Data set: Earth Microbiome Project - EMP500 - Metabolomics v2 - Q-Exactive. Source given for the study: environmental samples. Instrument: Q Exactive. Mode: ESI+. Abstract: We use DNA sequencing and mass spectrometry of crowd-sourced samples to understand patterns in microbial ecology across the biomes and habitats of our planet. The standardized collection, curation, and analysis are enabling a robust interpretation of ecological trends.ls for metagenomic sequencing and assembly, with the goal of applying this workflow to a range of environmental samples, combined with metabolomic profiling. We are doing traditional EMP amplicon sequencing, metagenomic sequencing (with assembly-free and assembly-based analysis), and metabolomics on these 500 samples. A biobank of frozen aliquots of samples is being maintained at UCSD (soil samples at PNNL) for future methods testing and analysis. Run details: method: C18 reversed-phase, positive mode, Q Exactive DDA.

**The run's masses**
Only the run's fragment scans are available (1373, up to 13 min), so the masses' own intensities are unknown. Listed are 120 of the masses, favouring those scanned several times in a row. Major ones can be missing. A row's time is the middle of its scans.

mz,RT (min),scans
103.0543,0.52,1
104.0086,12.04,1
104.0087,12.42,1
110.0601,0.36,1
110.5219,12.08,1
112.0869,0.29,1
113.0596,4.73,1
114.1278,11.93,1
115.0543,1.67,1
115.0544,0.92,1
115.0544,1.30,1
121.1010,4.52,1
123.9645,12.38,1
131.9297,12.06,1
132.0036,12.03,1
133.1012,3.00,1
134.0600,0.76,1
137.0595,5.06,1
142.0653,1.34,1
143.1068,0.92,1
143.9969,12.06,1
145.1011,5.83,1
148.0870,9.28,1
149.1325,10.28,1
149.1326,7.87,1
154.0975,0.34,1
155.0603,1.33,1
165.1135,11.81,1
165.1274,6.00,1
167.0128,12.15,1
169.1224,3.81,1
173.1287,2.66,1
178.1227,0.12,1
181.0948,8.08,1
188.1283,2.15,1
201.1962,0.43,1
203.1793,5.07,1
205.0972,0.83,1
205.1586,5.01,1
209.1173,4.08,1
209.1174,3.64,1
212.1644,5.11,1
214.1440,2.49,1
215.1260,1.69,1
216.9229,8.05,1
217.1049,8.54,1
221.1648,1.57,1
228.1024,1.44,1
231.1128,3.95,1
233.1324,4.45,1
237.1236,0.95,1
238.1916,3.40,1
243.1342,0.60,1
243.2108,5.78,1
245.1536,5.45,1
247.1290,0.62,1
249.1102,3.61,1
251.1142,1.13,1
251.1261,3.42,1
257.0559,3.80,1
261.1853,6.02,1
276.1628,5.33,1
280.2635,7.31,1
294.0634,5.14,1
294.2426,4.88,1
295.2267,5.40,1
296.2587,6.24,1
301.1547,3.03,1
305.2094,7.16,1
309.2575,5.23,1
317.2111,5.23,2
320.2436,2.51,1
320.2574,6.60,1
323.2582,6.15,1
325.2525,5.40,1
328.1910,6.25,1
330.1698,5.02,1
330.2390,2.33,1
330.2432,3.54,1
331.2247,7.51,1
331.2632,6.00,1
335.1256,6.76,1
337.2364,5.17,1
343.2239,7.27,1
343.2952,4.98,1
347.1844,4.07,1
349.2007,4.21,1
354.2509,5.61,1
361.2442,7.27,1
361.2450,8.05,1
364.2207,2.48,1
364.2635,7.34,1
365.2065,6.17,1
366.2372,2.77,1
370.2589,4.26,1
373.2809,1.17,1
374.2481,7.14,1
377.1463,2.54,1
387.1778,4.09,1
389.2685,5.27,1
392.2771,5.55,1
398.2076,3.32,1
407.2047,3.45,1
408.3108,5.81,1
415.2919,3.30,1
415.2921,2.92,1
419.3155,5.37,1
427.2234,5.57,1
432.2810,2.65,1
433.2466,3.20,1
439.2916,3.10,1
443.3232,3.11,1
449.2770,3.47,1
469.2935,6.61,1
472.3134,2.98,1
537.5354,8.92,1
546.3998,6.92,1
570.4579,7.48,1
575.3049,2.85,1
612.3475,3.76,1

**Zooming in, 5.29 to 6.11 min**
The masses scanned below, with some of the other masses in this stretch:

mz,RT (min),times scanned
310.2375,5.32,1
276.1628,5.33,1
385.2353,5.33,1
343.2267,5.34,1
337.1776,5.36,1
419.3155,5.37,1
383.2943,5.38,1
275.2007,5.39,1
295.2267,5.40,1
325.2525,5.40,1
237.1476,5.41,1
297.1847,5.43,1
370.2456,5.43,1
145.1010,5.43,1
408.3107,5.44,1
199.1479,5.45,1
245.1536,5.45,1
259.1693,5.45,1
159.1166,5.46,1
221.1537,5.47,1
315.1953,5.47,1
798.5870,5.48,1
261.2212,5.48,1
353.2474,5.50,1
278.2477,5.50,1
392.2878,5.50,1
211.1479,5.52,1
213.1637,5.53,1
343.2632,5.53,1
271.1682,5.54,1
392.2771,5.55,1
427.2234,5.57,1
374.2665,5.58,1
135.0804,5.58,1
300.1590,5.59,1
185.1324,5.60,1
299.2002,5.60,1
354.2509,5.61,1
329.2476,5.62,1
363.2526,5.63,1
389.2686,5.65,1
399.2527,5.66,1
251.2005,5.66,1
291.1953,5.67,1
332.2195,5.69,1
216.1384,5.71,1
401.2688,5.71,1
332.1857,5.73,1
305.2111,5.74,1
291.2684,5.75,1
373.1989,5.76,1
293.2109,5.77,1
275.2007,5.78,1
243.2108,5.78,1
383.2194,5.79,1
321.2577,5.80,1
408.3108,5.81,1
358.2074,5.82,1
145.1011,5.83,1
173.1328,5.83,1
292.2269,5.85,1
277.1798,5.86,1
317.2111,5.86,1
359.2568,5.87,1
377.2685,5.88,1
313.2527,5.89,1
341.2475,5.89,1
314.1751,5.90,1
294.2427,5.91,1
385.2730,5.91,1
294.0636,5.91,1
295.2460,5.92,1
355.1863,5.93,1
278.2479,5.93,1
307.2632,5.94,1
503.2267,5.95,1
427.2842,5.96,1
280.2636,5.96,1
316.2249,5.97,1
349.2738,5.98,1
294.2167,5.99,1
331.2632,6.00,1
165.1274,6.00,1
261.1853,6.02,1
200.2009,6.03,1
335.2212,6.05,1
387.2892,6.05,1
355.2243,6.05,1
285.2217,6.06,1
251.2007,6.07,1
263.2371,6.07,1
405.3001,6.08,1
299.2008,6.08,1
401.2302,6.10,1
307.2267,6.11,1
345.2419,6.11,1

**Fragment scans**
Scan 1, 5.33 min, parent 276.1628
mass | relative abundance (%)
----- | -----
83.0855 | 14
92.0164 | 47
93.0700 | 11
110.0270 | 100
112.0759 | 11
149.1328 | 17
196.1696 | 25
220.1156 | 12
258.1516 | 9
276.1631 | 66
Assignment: Tentative composition C13H26NO3S+.
Peaks:
83.0855 C6H11+ (C7H15NO3S lost)
92.0164 C2H6NOS+ (C11H20O2 lost)
93.0700 C7H9+
110.0270 C2H8NO2S+ (C11H18O lost)
112.0759 C6H10NO+ (C7H16O2S lost)
149.1328 C11H17+
196.1696 C12H22NO+ (CH4O2S lost)
258.1516 C13H24NO2S+ (H2O lost)
276.1631 C13H26NO3S+ precursor

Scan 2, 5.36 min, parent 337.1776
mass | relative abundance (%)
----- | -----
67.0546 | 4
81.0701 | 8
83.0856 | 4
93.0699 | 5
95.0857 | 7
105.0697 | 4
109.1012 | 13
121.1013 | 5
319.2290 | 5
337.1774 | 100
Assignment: Likely formula C20H26O3 ([M+Na]+, ion C20H26NaO3+).
Peaks:
67.0546 C5H7+
81.0701 C6H9+
83.0856 C6H11+
93.0699 C7H9+
95.0857 C7H11+
105.0697 C8H9+
109.1012 C8H13+
121.1013 C9H13+
337.1774 C20H26NaO3+ precursor
Chance of each structure for C20H26O3 [M+Na]+:
4-Oxoretinoic acid, CC(C=CC1=C(C)C(=O)CCC1(C)C)=CC=CC(C)=CC(=O)O: 48%
Momilactone A, C=CC1(C)CCC2C(=CC3OC(=O)C4(C)C(=O)CCC2(C)C34)C1: 3%
not listed: 49%

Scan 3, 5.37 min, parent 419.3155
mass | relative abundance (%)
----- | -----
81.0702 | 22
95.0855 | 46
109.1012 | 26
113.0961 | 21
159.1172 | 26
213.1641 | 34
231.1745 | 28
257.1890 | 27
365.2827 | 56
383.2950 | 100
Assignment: Ion formula C26H43O4+; adduct and structure open. Likely class: Steroids and steroid derivatives.
Peaks:
81.0702 C6H9+
95.0855 C7H11+
109.1012 C8H13+
113.0961 C7H13O+
159.1172 C12H15+
213.1641 C16H21+
231.1745 C16H23O+ (C10H20O3 lost)
383.2950 C26H39O2+ (2 H2O lost)

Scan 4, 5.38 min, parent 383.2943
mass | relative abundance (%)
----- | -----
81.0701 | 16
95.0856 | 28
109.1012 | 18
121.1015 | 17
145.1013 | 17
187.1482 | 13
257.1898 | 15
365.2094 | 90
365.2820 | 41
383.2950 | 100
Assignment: Ion formula C26H39O2+; adduct and structure open. Likely class: Steroids and steroid derivatives.
Peaks:
81.0701 C6H9+
95.0856 C7H11+
109.1012 C8H13+
121.1015 C9H13+
145.1013 C11H13+
187.1482 C14H19+ (C12H20O2 lost)
257.1898 C18H25O+ (C8H14O lost)
383.2950 C26H39O2+ precursor

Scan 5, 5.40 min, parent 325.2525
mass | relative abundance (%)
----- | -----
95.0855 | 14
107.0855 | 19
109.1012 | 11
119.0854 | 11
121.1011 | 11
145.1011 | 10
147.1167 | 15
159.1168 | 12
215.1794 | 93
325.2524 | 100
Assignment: Ion formula C23H33O+; adduct and structure open.
Peaks:
95.0855 C7H11+
107.0855 C8H11+
109.1012 C8H13+
119.0854 C9H11+
121.1011 C9H13+
145.1011 C11H13+ (C12H20O lost)
147.1167 C11H15+ (C12H18O lost)
159.1168 C12H15+ (C11H18O lost)
215.1794 C16H23+ (C7H10O lost)
325.2524 C23H33O+ precursor

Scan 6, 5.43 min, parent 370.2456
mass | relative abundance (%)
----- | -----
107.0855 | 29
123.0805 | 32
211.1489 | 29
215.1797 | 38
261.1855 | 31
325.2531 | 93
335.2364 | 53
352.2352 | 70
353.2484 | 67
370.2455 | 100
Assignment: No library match. Formula: undetermined. Neutral losses: H2O to 352.2352. By mass alone: 123.0805 C8H11O+, 107.0855 C8H11+.

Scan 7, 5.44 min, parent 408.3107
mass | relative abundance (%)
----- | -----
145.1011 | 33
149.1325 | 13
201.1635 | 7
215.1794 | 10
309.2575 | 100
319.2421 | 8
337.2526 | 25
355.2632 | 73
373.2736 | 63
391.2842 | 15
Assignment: Tentative: 12-Ketolithocholic acid (C24H38O4, [M+NH4]+), C(CC(=O)O)C(C)C1CCC2C3CCC4CC(O)CCC4(C)C3CC(=O)C12C, or a close isomer. Compound class: Steroids and steroid derivatives.
Peaks:
145.1011 C11H13+
149.1325 C11H17+
201.1635 C15H21+
215.1794 C16H23+ (C8H19NO4 lost)
309.2575 C23H33+
337.2526 C24H33O+
355.2632 C24H35O2+ (2 H2O + NH3 lost)
373.2736 C24H37O3+ (H2O + NH3 lost)
391.2842 C24H39O4+ (NH3 lost)

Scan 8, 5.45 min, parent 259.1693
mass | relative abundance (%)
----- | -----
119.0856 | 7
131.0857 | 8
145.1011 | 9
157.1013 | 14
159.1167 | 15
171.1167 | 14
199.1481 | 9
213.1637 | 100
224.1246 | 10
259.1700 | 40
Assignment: Ion formula C17H23O2+; adduct and structure open.
Peaks:
119.0856 C9H11+ (C8H12O2 lost)
131.0857 C10H11+ (C7H12O2 lost)
145.1011 C11H13+ (C6H10O2 lost)
157.1013 C12H13+ (C5H10O2 lost)
159.1167 C12H15+ (C5H8O2 lost)
171.1167 C13H15+ (C4H8O2 lost)
199.1481 C15H19+ (C2H4O2 lost)
213.1637 C16H21+ (CH2O2 lost)
259.1700 C17H23O2+ precursor

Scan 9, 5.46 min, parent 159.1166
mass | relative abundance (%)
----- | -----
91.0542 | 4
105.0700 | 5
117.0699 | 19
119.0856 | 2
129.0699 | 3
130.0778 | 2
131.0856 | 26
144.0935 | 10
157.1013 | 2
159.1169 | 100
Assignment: Ion formula C12H15+; adduct and structure open.
Peaks:
91.0542 C7H7+ (C5H8 lost)
105.0700 C8H9+ (C4H6 lost)
117.0699 C9H9+ (C3H6 lost)
119.0856 C9H11+ (C3H4 lost)
129.0699 C10H9+ (C2H6 lost)
131.0856 C10H11+ (C2H4 lost)
144.0935 C11H12+•
159.1169 C12H15+ precursor

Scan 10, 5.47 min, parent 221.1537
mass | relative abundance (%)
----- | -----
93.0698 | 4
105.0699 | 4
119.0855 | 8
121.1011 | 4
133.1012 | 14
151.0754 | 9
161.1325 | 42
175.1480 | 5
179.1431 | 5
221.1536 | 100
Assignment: Ion formula C14H21O2+; adduct and structure open.
Peaks:
93.0698 C7H9+ (C7H12O2 lost)
105.0699 C8H9+ (C6H12O2 lost)
119.0855 C9H11+ (C5H10O2 lost)
121.1011 C9H13+ (C5H8O2 lost)
133.1012 C10H13+ (C4H8O2 lost)
151.0754 C9H11O2+ (C5H10 lost)
161.1325 C12H17+ (C2H4O2 lost)
175.1480 C13H19+ (CH2O2 lost)
179.1431 C12H19O+ (C2H2O lost)
221.1536 C14H21O2+ precursor

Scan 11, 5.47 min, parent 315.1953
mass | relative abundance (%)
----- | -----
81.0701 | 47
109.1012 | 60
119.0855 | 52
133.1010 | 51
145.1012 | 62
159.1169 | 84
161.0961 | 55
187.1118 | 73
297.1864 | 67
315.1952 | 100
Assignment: Ion formula C20H27O3+; adduct and structure open.
Peaks:
81.0701 C6H9+
109.1012 C8H13+
119.0855 C9H11+ (C11H16O3 lost)
133.1010 C10H13+ (C10H14O3 lost)
145.1012 C11H13+ (C9H14O3 lost)
159.1169 C12H15+ (C8H12O3 lost)
161.0961 C11H13O+ (C9H14O2 lost)
187.1118 C13H15O+ (C7H12O2 lost)
315.1952 C20H27O3+ precursor

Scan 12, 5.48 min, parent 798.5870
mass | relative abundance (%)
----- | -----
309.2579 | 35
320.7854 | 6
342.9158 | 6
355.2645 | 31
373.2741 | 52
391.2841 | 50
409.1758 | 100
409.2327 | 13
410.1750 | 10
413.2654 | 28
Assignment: Appears at about the same time as scan 7, and the two masses fit one molecule, C24H38O4, as [M+NH4]+ there and [2M+NH4]+ here. The ion is then C48H80NO8+.
Peaks:
309.2579 C23H33+
355.2645 C24H35O2+
373.2741 C24H37O3+
391.2841 C24H39O4+

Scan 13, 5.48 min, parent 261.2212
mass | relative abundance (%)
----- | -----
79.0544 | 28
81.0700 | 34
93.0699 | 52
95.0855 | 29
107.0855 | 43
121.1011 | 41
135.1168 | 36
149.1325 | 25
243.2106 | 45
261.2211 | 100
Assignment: Ion formula C18H29O+; adduct and structure open.
Peaks:
79.0544 C6H7+ (C12H22O lost)
81.0700 C6H9+ (C12H20O lost)
93.0699 C7H9+ (C11H20O lost)
95.0855 C7H11+ (C11H18O lost)
107.0855 C8H11+ (C10H18O lost)
121.1011 C9H13+ (C9H16O lost)
135.1168 C10H15+ (C8H14O lost)
149.1325 C11H17+ (C7H12O lost)
243.2106 C18H27+ (H2O lost)
261.2211 C18H29O+ precursor

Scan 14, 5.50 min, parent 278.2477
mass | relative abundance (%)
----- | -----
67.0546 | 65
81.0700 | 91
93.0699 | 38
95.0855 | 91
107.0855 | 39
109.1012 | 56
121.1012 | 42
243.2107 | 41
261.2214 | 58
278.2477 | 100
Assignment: Tentatively the lipid FA 18:3 amide (C18H31NO, [M+H]+).
Peaks:
67.0546 C5H7+
81.0700 C6H9+ (C12H23NO lost)
93.0699 C7H9+ (C11H23NO lost)
95.0855 C7H11+ (C11H21NO lost)
107.0855 C8H11+ (C10H21NO lost)
109.1012 C8H13+ (C10H19NO lost)
121.1012 C9H13+ (C9H19NO lost)
243.2107 C18H27+ (H2O + NH3 lost)
261.2214 C18H29O+ (NH3 lost)
278.2477 C18H32NO+ precursor

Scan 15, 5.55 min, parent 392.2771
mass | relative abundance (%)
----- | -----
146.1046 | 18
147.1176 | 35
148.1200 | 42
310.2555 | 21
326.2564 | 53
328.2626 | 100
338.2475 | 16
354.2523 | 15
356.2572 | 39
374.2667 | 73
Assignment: Tentative composition C21H39NNaO4+.

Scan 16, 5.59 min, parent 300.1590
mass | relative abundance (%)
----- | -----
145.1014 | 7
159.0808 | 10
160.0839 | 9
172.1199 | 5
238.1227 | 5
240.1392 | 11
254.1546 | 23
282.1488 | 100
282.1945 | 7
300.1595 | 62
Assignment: Tentative composition C18H22NO3+.
Peaks:
145.1014 C11H13+ (C7H9NO3 lost)
159.0808 C11H11O+ (C7H11NO2 lost)
238.1227 C16H16NO+ (C2H6O2 lost)
240.1392 C16H18NO+ (C2H4O2 lost)
254.1546 C17H20NO+ (CH2O2 lost)
282.1488 C18H20NO2+ (H2O lost)
300.1595 C18H22NO3+ precursor

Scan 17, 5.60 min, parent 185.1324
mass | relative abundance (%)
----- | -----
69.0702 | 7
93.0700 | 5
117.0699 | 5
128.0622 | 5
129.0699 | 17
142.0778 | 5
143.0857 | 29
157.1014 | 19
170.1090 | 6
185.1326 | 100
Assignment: Ion formula C14H17+; adduct and structure open.
Peaks:
69.0702 C5H9+ (C9H8 lost)
93.0700 C7H9+ (C7H8 lost)
117.0699 C9H9+ (C5H8 lost)
128.0622 C10H8+•
129.0699 C10H9+ (C4H8 lost)
142.0778 C11H10+•
143.0857 C11H11+ (C3H6 lost)
157.1014 C12H13+ (C2H4 lost)
170.1090 C13H14+•
185.1326 C14H17+ precursor

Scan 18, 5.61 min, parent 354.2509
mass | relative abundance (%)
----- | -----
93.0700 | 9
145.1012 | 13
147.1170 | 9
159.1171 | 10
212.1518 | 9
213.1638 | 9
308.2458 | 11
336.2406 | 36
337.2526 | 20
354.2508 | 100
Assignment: Ion formula C24H33O2+; adduct and structure open. The selected precursor is its M+1 isotope peak.

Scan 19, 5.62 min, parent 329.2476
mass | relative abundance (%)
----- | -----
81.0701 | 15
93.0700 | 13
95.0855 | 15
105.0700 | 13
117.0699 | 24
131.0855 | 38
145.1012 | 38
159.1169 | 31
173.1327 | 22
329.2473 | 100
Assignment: Probably FA 22:5;O, C22H34O3, as [M+H-H2O]+.
Peaks:
81.0701 C6H9+
93.0700 C7H9+
95.0855 C7H11+
105.0700 C8H9+
117.0699 C9H9+
131.0855 C10H11+ (C12H22O2 lost)
145.1012 C11H13+ (C11H20O2 lost)
159.1169 C12H15+ (C10H18O2 lost)
173.1327 C13H17+ (C9H16O2 lost)
329.2473 C22H33O2+ precursor

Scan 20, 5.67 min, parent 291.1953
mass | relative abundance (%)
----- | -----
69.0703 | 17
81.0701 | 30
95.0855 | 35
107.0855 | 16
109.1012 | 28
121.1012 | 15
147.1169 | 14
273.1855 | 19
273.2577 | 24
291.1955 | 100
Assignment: Ion formula C18H27O3+; adduct and structure open. A better scan would help confirm this.
Peaks:
69.0703 C5H9+
81.0701 C6H9+
95.0855 C7H11+ (C11H16O3 lost)
107.0855 C8H11+ (C10H16O3 lost)
109.1012 C8H13+ (C10H14O3 lost)
121.1012 C9H13+ (C9H14O3 lost)
147.1169 C11H15+ (C7H12O3 lost)
273.1855 C18H25O2+ (H2O lost)
291.1955 C18H27O3+ precursor

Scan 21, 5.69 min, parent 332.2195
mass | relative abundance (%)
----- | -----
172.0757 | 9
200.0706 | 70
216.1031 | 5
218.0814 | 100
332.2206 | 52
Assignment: Tentative composition C18H31NNaO3+. A better scan would help confirm this. Much of the strong signal is not assigned to this ion.

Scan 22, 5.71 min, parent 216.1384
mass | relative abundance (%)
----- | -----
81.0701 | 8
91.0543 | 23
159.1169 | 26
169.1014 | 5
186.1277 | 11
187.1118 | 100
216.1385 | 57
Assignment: Likely formula C14H17NO ([M+H]+, ion C14H18NO+).
Peaks:
81.0701 C6H9+ (C8H9NO lost)
91.0543 C7H7+ (C7H11NO lost)
159.1169 C12H15+ (C2H3NO lost)
169.1014 C13H13+ (CH5NO lost)
186.1277 C13H16N+ (CH2O lost)
187.1118 C13H15O+ (CH3N lost)
216.1385 C14H18NO+ precursor

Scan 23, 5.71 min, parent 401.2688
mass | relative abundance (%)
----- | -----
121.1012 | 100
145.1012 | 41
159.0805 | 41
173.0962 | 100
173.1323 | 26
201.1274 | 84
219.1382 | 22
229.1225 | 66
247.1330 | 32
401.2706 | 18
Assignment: Ion formula C25H37O4+; adduct and structure open. Likely class: Prenol lipids.
Peaks:
121.1012 C9H13+
145.1012 C11H13+
159.0805 C11H11O+
173.0962 C12H13O+
173.1323 C13H17+
201.1274 C14H17O+
219.1382 C14H19O2+ (C11H18O2 lost)
229.1225 C15H17O2+ (C10H20O2 lost)
247.1330 C15H19O3+ (C10H18O lost)
401.2706 C25H37O4+ precursor

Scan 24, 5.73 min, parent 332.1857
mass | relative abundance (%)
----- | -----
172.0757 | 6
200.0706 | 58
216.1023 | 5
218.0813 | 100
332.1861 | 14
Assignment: Ion formula C19H26NO4+; adduct and structure open.
Peaks:
172.0757 C11H10NO+ (C8H16O3 lost)
200.0706 C12H10NO2+ (C7H16O2 lost)
216.1023 C13H14NO2+ (C6H12O2 lost)
218.0813 C12H12NO3+ (C7H14O lost)
332.1861 C19H26NO4+ precursor

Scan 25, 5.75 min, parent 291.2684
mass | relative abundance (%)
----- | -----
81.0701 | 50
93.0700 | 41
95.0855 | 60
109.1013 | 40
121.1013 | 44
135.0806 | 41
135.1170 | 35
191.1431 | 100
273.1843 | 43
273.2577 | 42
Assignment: Ion formula C20H35O+; adduct and structure open.
Peaks:
81.0701 C6H9+
93.0700 C7H9+ (C13H26O lost)
95.0855 C7H11+ (C13H24O lost)
109.1013 C8H13+ (C12H22O lost)
121.1013 C9H13+ (C11H22O lost)
135.0806 C9H11O+ (C11H24 lost)
135.1170 C10H15+ (C10H20O lost)
191.1431 C13H19O+ (C7H16 lost)
273.2577 C20H33+ (H2O lost)

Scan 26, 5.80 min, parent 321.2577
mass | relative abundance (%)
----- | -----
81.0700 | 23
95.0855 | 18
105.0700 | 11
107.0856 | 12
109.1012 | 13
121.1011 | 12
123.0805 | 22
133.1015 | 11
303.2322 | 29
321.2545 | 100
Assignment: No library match. Formula: undetermined. By mass alone: 133.1015 C10H13+, 121.1011 C9H13+, 109.1012 C8H13+, 107.0856 C8H11+, 105.0700 C8H9+, 95.0855 C7H11+, 81.0700 C6H9+.

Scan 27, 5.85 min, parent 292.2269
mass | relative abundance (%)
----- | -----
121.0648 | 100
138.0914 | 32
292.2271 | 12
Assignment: [M+H]+ of N-[2-(4-hydroxyphenyl)ethyl]decanamide (C18H29NO2); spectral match. CCCCCCCCCC(=O)NCCc1ccc(O)cc1 Isomers are not excluded. Belongs to Benzenoids / Phenols.
Peaks:
121.0648 C8H9O+ from *CCc1ccc(O)cc1
138.0914 C8H12NO+ from *NCCc1ccc(O)cc1
292.2271 C18H30NO2+ precursor

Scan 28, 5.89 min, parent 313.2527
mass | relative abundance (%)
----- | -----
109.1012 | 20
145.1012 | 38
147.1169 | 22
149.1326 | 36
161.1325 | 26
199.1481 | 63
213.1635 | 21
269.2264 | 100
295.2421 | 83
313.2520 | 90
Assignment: Ion formula C22H33O+; adduct and structure open.
Peaks:
109.1012 C8H13+
145.1012 C11H13+ (C11H20O lost)
147.1169 C11H15+ (C11H18O lost)
149.1326 C11H17+ (C11H16O lost)
161.1325 C12H17+ (C10H16O lost)
199.1481 C15H19+ (C7H14O lost)
213.1635 C16H21+ (C6H12O lost)
269.2264 C20H29+ (C2H4O lost)
295.2421 C22H31+ (H2O lost)
313.2520 C22H33O+ precursor

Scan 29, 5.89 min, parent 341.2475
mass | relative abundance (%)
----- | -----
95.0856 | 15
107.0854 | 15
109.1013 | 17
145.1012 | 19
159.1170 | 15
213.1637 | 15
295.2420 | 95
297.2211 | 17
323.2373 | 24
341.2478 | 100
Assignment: Ion formula C23H33O2+; adduct and structure open.
Peaks:
95.0856 C7H11+
107.0854 C8H11+
109.1013 C8H13+
145.1012 C11H13+ (C12H20O2 lost)
159.1170 C12H15+ (C11H18O2 lost)
213.1637 C16H21+ (C7H12O2 lost)
295.2420 C22H31+ (CH2O2 lost)
297.2211 C21H29O+ (C2H4O lost)
323.2373 C23H31O+ (H2O lost)
341.2478 C23H33O2+ precursor

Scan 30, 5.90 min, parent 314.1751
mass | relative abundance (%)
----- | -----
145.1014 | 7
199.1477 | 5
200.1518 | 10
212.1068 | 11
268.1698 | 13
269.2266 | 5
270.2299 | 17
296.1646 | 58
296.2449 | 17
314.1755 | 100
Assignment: Ion formula C19H24NO3+; adduct and structure open.
Peaks:
145.1014 C11H13+ (C8H11NO3 lost)
199.1477 C15H19+ (C4H5NO3 lost)
212.1068 C14H14NO+ (C5H10O2 lost)
268.1698 C18H22NO+ (CH2O2 lost)
296.1646 C19H22NO2+ (H2O lost)
314.1755 C19H24NO3+ precursor

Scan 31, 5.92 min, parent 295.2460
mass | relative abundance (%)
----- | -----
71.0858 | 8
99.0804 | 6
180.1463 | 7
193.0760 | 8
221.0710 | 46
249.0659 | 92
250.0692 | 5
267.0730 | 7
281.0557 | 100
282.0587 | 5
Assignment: Ion formula C18H32NO2+; adduct and structure open. The selected precursor is its M+1 isotope peak.

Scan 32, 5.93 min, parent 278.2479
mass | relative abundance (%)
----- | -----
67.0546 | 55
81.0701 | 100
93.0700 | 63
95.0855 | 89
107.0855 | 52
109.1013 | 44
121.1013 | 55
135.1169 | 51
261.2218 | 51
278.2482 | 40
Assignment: Ion formula C18H32NO+; adduct and structure open.
Peaks:
67.0546 C5H7+
81.0701 C6H9+ (C12H23NO lost)
93.0700 C7H9+ (C11H23NO lost)
95.0855 C7H11+ (C11H21NO lost)
107.0855 C8H11+ (C10H21NO lost)
109.1013 C8H13+ (C10H19NO lost)
121.1013 C9H13+ (C9H19NO lost)
135.1169 C10H15+ (C8H17NO lost)
261.2218 C18H29O+ (NH3 lost)
278.2482 C18H32NO+ precursor

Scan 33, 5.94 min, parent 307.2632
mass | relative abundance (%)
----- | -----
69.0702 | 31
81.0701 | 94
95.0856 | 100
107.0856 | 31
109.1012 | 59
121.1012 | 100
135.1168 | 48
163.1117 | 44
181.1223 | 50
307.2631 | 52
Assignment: Likely formula C20H34O2 ([M+H]+, ion C20H35O2+).
Peaks:
69.0702 C5H9+
81.0701 C6H9+
95.0856 C7H11+
107.0856 C8H11+
109.1012 C8H13+ (C12H22O2 lost)
121.1012 C9H13+ (C11H22O2 lost)
135.1168 C10H15+ (C10H20O2 lost)
163.1117 C11H15O+ (C9H20O lost)
181.1223 C11H17O2+ (C9H18 lost)
307.2631 C20H35O2+ precursor

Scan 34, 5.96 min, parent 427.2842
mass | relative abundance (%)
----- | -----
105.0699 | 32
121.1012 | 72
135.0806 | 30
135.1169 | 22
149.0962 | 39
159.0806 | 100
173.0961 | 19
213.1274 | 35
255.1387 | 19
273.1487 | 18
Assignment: Tentative composition C27H39O4+.
Peaks:
105.0699 C8H9+
121.1012 C9H13+
135.0806 C9H11O+
135.1169 C10H15+
149.0962 C10H13O+
159.0806 C11H11O+
173.0961 C12H13O+
213.1274 C15H17O+
255.1387 C17H19O2+ (C10H20O2 lost)
273.1487 C17H21O3+ (C10H18O lost)

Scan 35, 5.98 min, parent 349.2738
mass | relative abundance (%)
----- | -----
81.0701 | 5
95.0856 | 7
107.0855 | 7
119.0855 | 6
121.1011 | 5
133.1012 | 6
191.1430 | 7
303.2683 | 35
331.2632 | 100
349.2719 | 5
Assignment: Ion formula C22H37O3+; adduct and structure open.
Peaks:
81.0701 C6H9+
95.0856 C7H11+
107.0855 C8H11+
119.0855 C9H11+
121.1011 C9H13+
133.1012 C10H13+
191.1430 C13H19O+ (C9H18O2 lost)
303.2683 C21H35O+ (CH2O2 lost)
331.2632 C22H35O2+ (H2O lost)
349.2719 C22H37O3+ precursor
Chance of each structure for C22H36O3 [M+H]+:
CC=Cc1oc(CCCCCCCCCCCCC(=O)O)c(C)c1C (in silico): 6%
CCCC=Cc1oc(CCCCCCCCCCC(=O)O)c(C)c1C: 6%
not listed: 88%

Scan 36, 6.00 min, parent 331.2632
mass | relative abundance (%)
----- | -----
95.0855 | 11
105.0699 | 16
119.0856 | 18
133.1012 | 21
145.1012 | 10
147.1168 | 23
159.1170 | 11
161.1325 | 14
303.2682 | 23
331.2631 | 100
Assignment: Ion formula C22H35O2+; adduct and structure open.
Peaks:
95.0855 C7H11+
105.0699 C8H9+
119.0856 C9H11+
133.1012 C10H13+ (C12H22O2 lost)
145.1012 C11H13+ (C11H22O2 lost)
147.1168 C11H15+ (C11H20O2 lost)
159.1170 C12H15+ (C10H20O2 lost)
161.1325 C12H17+ (C10H18O2 lost)
303.2682 C21H35O+ (CO lost)
331.2631 C22H35O2+ precursor

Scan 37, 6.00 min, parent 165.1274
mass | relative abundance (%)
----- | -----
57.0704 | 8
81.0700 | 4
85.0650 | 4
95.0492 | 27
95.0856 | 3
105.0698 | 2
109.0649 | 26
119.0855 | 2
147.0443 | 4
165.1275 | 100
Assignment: Ion formula C11H17O+; adduct and structure open.
Peaks:
57.0704 C4H9+ (C7H8O lost)
81.0700 C6H9+ (C5H8O lost)
85.0650 C5H9O+ (C6H8 lost)
95.0492 C6H7O+ (C5H10 lost)
95.0856 C7H11+ (C4H6O lost)
105.0698 C8H9+ (C3H8O lost)
109.0649 C7H9O+ (C4H8 lost)
119.0855 C9H11+ (C2H6O lost)
165.1275 C11H17O+ precursor

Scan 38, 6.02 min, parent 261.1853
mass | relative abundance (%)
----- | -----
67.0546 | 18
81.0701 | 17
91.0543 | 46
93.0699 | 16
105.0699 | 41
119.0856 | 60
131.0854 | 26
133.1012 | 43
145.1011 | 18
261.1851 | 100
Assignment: Ion formula C17H25O2+; adduct and structure open.
Peaks:
67.0546 C5H7+ (C12H18O2 lost)
81.0701 C6H9+ (C11H16O2 lost)
91.0543 C7H7+ (C10H18O2 lost)
93.0699 C7H9+ (C10H16O2 lost)
105.0699 C8H9+ (C9H16O2 lost)
119.0856 C9H11+ (C8H14O2 lost)
131.0854 C10H11+ (C7H14O2 lost)
133.1012 C10H13+ (C7H12O2 lost)
145.1011 C11H13+ (C6H12O2 lost)
261.1851 C17H25O2+ precursor

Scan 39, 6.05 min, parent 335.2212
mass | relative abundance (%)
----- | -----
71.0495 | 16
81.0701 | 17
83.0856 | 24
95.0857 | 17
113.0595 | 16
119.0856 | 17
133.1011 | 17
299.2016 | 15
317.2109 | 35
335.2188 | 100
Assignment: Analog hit: FA 18:2;O3 | [M+H-2H2O]+ | delta +42.0106 | +C2H2O. That gives C20H31O4+. Treat the relationship as a lead only.
Peaks:
81.0701 C6H9+
83.0856 C6H11+
95.0857 C7H11+
119.0856 C9H11+
133.1011 C10H13+
299.2016 C20H27O2+ (2 H2O lost)
317.2109 C20H29O3+ (H2O lost)
335.2188 C20H31O4+ precursor

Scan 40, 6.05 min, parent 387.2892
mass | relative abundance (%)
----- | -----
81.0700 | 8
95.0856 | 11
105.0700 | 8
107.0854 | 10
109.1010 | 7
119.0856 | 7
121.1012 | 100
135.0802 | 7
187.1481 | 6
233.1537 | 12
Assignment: Ion formula C25H39O3+; adduct and structure open.
Peaks:
81.0700 C6H9+
95.0856 C7H11+
105.0700 C8H9+
107.0854 C8H11+
109.1010 C8H13+
119.0856 C9H11+
121.1012 C9H13+
135.0802 C9H11O+
187.1481 C14H19+
233.1537 C15H21O2+ (C10H18O lost)

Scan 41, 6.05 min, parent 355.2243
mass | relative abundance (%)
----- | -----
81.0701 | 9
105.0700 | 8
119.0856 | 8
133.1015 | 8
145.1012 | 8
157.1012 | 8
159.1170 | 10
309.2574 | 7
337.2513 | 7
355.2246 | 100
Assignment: Tentative composition C21H32NaO3+.
Peaks:
81.0701 C6H9+
105.0700 C8H9+
119.0856 C9H11+
133.1015 C10H13+
145.1012 C11H13+
157.1012 C12H13+ (C9H19NaO3 lost)
159.1170 C12H15+ (C9H17NaO3 lost)
355.2246 C21H32NaO3+ precursor
Chance of each structure for C21H32O3 [M+Na]+:
17alpha-hydroxypregnenolone, CC(=O)C1(O)CCC2C3CC=C4CC(O)CCC4(C)C3CCC21C: 11%
oxymetholone, CC12CC(=CO)C(=O)CC1CCC1C2CCC2(C)C1CCC2(C)O: 5%
not listed: 84%

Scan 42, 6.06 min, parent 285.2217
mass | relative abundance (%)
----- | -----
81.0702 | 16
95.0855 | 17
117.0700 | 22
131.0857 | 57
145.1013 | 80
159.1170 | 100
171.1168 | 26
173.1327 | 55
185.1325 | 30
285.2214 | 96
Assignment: Ion formula C20H29O+; adduct and structure open. Likely class: Prenol lipids.
Peaks:
81.0702 C6H9+
95.0855 C7H11+ (C13H18O lost)
117.0700 C9H9+ (C11H20O lost)
131.0857 C10H11+ (C10H18O lost)
145.1013 C11H13+ (C9H16O lost)
159.1170 C12H15+ (C8H14O lost)
171.1168 C13H15+ (C7H14O lost)
173.1327 C13H17+ (C7H12O lost)
185.1325 C14H17+ (C6H12O lost)
285.2214 C20H29O+ precursor

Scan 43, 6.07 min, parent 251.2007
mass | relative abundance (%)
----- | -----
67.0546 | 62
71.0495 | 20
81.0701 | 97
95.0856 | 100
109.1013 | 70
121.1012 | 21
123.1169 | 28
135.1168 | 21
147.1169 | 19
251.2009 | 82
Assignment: Ion formula C16H27O2+; adduct and structure open. Likely class: Fatty Acyls.
Peaks:
67.0546 C5H7+ (C11H20O2 lost)
71.0495 C4H7O+ (C12H20O lost)
81.0701 C6H9+ (C10H18O2 lost)
95.0856 C7H11+ (C9H16O2 lost)
109.1013 C8H13+ (C8H14O2 lost)
121.1012 C9H13+ (C7H14O2 lost)
123.1169 C9H15+ (C7H12O2 lost)
135.1168 C10H15+ (C6H12O2 lost)
147.1169 C11H15+ (C5H12O2 lost)
251.2009 C16H27O2+ precursor

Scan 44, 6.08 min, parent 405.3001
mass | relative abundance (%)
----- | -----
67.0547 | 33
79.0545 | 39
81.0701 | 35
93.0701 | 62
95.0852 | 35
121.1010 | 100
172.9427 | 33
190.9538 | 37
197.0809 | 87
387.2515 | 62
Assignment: Tentative composition C25H41O4+.
Peaks:
67.0547 C5H7+
79.0545 C6H7+
81.0701 C6H9+
93.0701 C7H9+
95.0852 C7H11+
121.1010 C9H13+
197.0809 C10H13O4+

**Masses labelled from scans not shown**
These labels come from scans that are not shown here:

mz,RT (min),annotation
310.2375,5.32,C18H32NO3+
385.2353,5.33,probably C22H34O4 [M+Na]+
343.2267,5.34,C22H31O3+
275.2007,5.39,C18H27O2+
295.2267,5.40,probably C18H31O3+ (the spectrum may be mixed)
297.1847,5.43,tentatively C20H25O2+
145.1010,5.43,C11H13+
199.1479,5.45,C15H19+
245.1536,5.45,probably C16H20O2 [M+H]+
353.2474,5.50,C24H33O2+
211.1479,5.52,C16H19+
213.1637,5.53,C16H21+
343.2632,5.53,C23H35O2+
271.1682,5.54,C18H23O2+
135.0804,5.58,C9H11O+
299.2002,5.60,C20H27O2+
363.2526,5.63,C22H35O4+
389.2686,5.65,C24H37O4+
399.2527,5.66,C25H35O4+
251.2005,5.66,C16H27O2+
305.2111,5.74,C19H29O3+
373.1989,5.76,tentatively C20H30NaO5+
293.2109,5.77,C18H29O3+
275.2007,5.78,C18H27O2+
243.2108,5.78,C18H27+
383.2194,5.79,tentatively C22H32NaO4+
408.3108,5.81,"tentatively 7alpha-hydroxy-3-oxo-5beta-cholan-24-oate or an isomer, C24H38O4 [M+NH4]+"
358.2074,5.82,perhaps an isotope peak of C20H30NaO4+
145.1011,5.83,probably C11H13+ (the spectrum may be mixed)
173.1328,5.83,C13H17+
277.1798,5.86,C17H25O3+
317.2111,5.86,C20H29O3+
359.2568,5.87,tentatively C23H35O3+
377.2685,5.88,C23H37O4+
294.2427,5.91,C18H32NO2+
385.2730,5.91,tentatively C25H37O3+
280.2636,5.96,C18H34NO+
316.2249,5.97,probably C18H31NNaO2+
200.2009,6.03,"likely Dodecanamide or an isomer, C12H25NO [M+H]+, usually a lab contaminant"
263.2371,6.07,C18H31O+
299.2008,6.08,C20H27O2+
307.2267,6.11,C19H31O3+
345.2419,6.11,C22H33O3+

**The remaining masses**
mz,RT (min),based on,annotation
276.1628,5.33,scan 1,tentatively C13H26NO3S+
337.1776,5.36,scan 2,probably C20H26O3 [M+Na]+
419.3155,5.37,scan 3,C26H43O4+
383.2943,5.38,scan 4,C26H39O2+
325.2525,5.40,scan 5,C23H33O+
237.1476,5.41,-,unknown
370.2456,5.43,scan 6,unknown
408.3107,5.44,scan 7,"tentatively 12-Ketolithocholic acid or an isomer, C24H38O4 [M+NH4]+"
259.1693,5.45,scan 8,C17H23O2+
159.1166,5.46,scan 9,C12H15+
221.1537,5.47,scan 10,C14H21O2+
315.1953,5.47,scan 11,C20H27O3+
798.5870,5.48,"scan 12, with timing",probably [2M+NH4]+ of the molecule that gives 408.3107 (tentatively 12-Ketolithocholic acid or an isomer)
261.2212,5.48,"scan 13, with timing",probably [M+H-NH3]+ of the molecule that gives 278.2477 (tentatively FA 18:3 amide)
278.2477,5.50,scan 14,"tentatively FA 18:3 amide, C18H31NO [M+H]+"
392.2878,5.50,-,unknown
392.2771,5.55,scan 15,tentatively C21H39NNaO4+
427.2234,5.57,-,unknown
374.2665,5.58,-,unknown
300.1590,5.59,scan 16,tentatively C18H22NO3+
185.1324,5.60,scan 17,C14H17+
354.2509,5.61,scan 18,perhaps an isotope peak of C24H33O2+
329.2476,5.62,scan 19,"likely FA 22:5;O, C22H34O3 [M+H-H2O]+"
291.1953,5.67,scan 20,probably C18H27O3+
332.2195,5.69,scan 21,tentatively C18H31NNaO3+ (the spectrum may be mixed)
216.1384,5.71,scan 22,probably C14H17NO [M+H]+
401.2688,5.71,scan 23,C25H37O4+
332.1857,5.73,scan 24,C19H26NO4+
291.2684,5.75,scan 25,C20H35O+
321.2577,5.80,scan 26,unknown
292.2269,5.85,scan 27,"putatively N-[2-(4-hydroxyphenyl)ethyl]decanamide, C18H29NO2 [M+H]+"
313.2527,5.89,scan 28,C22H33O+
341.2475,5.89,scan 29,C23H33O2+
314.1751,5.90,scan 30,C19H24NO3+
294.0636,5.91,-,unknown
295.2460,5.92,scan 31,perhaps an isotope peak of C18H32NO2+
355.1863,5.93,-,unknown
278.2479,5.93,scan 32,C18H32NO+
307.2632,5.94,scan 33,probably C20H34O2 [M+H]+
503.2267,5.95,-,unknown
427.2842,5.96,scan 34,tentatively C27H39O4+
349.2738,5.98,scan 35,C22H37O3+
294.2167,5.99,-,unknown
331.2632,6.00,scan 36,C22H35O2+
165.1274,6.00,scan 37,C11H17O+
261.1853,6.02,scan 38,C17H25O2+
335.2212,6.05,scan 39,C20H31O4+
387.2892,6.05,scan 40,C25H39O3+
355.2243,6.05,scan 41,tentatively C21H32NaO3+
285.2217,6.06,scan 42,C20H29O+
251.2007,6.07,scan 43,C16H27O2+
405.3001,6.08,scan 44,tentatively C25H41O4+
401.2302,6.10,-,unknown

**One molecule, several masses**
- At 5.44 min, 2 masses probably come from one molecule, tentatively 12-Ketolithocholic acid or an isomer (C24H38O4): 408.3107 [M+NH4]+ and 798.5870 [2M+NH4]+.
- At 5.50 min, 2 masses probably come from one molecule, tentatively FA 18:3 amide (C18H31NO): 278.2477 [M+H]+ and 261.2212 [M+H-NH3]+.